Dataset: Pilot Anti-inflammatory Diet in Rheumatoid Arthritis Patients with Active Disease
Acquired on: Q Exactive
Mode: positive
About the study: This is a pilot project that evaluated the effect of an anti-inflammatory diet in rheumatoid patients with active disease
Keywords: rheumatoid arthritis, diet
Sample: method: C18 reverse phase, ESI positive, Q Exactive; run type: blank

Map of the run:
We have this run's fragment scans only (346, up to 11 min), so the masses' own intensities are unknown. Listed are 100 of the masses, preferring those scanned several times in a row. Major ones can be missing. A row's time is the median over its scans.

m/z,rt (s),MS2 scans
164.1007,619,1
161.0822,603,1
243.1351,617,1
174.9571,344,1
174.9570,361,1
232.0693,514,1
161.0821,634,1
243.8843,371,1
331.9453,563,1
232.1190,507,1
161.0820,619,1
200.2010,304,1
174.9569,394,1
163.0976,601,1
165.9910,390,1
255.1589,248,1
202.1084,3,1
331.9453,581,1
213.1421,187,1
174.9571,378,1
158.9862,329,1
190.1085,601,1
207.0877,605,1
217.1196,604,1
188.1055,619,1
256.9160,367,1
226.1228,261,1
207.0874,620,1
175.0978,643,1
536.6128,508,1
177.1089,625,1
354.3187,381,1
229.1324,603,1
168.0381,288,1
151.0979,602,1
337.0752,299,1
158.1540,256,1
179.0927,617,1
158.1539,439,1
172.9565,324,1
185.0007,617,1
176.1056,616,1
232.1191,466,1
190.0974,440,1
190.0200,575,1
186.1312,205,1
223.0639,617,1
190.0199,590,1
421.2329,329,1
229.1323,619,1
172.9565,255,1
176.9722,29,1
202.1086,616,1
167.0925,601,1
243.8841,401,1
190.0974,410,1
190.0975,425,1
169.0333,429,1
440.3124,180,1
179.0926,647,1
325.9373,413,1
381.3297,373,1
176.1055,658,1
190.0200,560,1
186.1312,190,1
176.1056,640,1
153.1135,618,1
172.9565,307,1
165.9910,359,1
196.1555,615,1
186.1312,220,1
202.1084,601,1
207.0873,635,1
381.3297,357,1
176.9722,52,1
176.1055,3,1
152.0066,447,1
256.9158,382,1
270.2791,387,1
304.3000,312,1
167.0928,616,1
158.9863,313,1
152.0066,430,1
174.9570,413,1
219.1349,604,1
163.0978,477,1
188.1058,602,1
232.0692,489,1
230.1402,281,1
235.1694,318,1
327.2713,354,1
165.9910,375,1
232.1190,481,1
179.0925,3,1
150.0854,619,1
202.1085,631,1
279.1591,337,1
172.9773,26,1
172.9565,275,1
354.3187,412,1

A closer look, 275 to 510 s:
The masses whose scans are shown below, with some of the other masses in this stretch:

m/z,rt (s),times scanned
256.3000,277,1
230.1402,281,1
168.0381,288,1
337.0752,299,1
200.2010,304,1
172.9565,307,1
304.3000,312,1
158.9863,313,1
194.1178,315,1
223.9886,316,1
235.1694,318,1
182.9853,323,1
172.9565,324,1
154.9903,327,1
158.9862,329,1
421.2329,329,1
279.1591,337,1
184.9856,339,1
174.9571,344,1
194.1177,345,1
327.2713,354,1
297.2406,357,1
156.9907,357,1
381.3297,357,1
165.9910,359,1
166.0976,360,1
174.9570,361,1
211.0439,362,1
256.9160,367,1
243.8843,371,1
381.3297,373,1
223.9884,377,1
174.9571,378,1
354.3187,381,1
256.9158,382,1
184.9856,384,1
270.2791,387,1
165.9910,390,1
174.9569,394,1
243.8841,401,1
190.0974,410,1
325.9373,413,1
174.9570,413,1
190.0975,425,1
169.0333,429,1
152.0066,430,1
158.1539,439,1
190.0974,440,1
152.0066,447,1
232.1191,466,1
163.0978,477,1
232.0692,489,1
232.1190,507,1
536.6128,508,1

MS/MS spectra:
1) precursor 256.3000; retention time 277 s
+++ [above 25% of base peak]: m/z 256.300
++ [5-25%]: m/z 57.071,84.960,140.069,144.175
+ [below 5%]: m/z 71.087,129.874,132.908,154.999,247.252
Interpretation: Ion formula C17H38N+; adduct and structure open. A better scan would help confirm this.

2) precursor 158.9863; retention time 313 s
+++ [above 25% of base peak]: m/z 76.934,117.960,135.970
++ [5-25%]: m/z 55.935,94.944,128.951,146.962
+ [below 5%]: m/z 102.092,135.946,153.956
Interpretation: Likely inorganic or metal-containing ion. Confidence 0.80.

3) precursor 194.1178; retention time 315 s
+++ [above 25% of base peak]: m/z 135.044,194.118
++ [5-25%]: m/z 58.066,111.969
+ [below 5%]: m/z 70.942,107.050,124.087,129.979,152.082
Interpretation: Precursor loses C3H9N to 135.044. Tentatively (4-carboxyphenyl)methyl-trimethylazanium, C[N+](C)(C)Cc1ccc(C(=O)O)cc1 (C11H16NO2, [M]+). Confidence 0.58.
Structure candidates for C11H16NO2 [M]+, most likely first:
  (4-carboxyphenyl)methyl-trimethylazanium, C[N+](C)(C)Cc1ccc(C(=O)O)cc1 0.58
  (3-carboxyphenyl)methyl-trimethylazanium, C[N+](C)(C)Cc1cccc(C(=O)O)c1 0.06
  none of these 0.36

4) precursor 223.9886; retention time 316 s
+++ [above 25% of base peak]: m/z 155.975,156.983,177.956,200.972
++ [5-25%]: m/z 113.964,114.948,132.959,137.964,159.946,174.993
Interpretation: Likely inorganic or metal-containing ion. Confidence 0.80.

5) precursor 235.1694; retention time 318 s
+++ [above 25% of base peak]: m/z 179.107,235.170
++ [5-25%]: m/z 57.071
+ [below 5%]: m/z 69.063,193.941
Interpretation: Precursor loses C4H8 to 179.107. Likely formula C15H22O2 ([M+H]+, ion C15H23O2+). Confidence 0.85.
Structure candidates for C15H22O2 [M+H]+, most likely first:
  3,5-Ditert-butyl-4-hydroxybenzaldehyde, CC(C)(C)c1cc(C=O)cc(C(C)(C)C)c1O 0.38
  3,5-Di-tert-butylsalicylaldehyde, CC(C)(C)c1cc(C=O)c(O)c(C(C)(C)C)c1 0.09
  1-(4-butoxyphenyl)pentan-1-one, CCCCOc1ccc(C(=O)CCCC)cc1 0.07
  none of these 0.46

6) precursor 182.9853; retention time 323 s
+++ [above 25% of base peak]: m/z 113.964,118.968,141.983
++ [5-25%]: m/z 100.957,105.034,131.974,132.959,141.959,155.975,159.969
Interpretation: Likely inorganic or metal-containing ion. Confidence 0.80.

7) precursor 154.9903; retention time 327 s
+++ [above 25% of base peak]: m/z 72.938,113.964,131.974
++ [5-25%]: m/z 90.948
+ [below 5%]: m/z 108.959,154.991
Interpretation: Likely inorganic or metal-containing ion. Confidence 0.80.

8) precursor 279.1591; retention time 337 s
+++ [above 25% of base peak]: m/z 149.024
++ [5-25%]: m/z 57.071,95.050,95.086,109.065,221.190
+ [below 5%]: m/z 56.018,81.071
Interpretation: Likely Diisobutyl phthalate, CC(C)COC(=O)c1ccccc1C(=O)OCC(C)C or a close isomer (C16H22O4, [M+H]+). Confidence 0.75.

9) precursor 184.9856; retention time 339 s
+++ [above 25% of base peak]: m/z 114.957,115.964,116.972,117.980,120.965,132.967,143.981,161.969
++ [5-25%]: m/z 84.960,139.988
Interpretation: Likely inorganic or metal-containing ion. Confidence 0.80.

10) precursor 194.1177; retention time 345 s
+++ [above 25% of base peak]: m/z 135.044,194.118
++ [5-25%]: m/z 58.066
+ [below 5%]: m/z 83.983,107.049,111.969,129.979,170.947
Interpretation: Precursor loses C3H9N to 135.044. Tentatively (4-carboxyphenyl)methyl-trimethylazanium, C[N+](C)(C)Cc1ccc(C(=O)O)cc1 (C11H16NO2, [M]+). Confidence 0.58.
Structure candidates for C11H16NO2 [M]+, most likely first:
  (4-carboxyphenyl)methyl-trimethylazanium, C[N+](C)(C)Cc1ccc(C(=O)O)cc1 0.58
  (3-carboxyphenyl)methyl-trimethylazanium, C[N+](C)(C)Cc1cccc(C(=O)O)c1 0.06
  none of these 0.36

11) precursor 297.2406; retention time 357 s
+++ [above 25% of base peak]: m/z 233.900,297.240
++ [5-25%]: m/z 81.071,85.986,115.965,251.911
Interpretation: Likely inorganic or metal-containing ion. A better scan would help confirm this. Confidence 0.73.

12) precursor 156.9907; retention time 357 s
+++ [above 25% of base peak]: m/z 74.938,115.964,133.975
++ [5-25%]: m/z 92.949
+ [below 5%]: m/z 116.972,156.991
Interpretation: Likely inorganic or metal-containing ion. Confidence 0.80.

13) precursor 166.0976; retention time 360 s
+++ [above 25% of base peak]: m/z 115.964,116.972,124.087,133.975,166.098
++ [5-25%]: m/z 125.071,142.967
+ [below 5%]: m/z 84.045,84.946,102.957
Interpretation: Precursor loses C2H2O to 124.087. Ion formula C8H12N3O+; adduct and structure open. A better scan would help confirm this. Much of the strong signal is not assigned to this ion.

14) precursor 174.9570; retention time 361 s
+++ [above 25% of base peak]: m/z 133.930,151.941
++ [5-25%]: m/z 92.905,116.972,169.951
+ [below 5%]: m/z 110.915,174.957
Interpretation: Likely inorganic or metal-containing ion. Confidence 0.80.

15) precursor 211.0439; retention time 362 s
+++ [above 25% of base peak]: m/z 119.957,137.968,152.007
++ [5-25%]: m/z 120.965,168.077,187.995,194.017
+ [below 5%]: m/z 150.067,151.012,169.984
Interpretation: Tentative formulas, best first: C6H16BrN2O+ 0.17.

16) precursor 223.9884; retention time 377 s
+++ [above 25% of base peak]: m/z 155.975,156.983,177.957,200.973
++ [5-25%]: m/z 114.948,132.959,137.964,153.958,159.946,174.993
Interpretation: Likely inorganic or metal-containing ion. Confidence 0.80.

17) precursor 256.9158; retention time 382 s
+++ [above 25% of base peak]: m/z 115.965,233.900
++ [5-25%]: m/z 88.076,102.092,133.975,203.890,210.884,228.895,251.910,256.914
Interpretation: Likely inorganic or metal-containing ion. Confidence 0.80.

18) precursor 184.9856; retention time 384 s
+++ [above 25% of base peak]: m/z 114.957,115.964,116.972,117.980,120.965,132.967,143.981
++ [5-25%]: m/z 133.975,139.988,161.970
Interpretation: Likely inorganic or metal-containing ion. Confidence 0.80.

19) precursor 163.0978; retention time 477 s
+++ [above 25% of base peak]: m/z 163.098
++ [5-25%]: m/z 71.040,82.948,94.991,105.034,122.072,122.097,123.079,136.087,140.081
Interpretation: Precursor loses HCN to 136.087. Tentative composition C8H11N4+.

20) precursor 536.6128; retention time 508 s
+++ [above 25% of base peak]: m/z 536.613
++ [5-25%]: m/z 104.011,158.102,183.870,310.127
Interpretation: Tentative composition C37H78N+.

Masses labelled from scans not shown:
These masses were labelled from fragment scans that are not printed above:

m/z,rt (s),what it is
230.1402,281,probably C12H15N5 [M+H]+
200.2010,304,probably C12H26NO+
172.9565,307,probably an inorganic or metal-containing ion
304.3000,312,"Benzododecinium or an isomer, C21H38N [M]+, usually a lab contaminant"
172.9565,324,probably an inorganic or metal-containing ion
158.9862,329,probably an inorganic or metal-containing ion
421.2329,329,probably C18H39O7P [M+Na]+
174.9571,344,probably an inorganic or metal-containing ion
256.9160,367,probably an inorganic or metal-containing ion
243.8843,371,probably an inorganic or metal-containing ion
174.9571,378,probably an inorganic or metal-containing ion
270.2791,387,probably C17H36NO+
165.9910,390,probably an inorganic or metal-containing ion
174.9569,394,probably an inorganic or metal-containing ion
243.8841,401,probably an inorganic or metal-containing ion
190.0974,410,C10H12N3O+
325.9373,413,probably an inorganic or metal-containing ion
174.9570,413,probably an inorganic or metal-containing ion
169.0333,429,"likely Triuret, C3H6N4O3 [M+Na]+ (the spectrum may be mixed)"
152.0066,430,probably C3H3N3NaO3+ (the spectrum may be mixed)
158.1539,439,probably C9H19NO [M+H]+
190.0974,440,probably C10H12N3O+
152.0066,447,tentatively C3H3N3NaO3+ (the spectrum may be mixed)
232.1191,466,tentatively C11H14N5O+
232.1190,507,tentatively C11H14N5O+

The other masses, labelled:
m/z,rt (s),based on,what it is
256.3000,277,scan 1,probably C17H38N+
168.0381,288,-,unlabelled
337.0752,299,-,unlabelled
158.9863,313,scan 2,probably an inorganic or metal-containing ion
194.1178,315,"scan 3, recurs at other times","tentatively (4-carboxyphenyl)methyl-trimethylazanium, C11H16NO2 [M]+, usually a lab contaminant (perhaps background, or a peak's tail)"
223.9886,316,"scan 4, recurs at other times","probably an inorganic or metal-containing ion (perhaps background, or a peak's tail)"
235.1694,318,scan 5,probably C15H22O2 [M+H]+
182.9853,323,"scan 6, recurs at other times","probably an inorganic or metal-containing ion (perhaps background, or a peak's tail)"
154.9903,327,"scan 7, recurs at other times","probably an inorganic or metal-containing ion (perhaps background, or a peak's tail)"
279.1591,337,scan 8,"likely Diisobutyl phthalate or an isomer, C16H22O4 [M+H]+, usually a lab contaminant"
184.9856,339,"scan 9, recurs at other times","probably an inorganic or metal-containing ion (perhaps background, or a peak's tail)"
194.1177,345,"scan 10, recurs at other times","tentatively (4-carboxyphenyl)methyl-trimethylazanium, C11H16NO2 [M]+, usually a lab contaminant (perhaps background, or a peak's tail)"
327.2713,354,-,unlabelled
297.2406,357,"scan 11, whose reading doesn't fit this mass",unlabelled
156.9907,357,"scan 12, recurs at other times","probably an inorganic or metal-containing ion (perhaps background, or a peak's tail)"
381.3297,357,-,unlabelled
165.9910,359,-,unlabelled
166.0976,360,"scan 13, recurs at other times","probably C8H12N3O+ (the spectrum may be mixed) (perhaps background, or a peak's tail)"
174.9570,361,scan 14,probably an inorganic or metal-containing ion
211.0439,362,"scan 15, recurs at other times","unlabelled (perhaps background, or a peak's tail)"
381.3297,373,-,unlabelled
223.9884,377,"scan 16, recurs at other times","probably an inorganic or metal-containing ion (perhaps background, or a peak's tail)"
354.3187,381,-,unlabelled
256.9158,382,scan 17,probably an inorganic or metal-containing ion
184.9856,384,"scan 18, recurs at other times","probably an inorganic or metal-containing ion (perhaps background, or a peak's tail)"
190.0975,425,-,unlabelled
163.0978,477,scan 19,tentatively C8H11N4+
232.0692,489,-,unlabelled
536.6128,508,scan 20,tentatively C37H78N+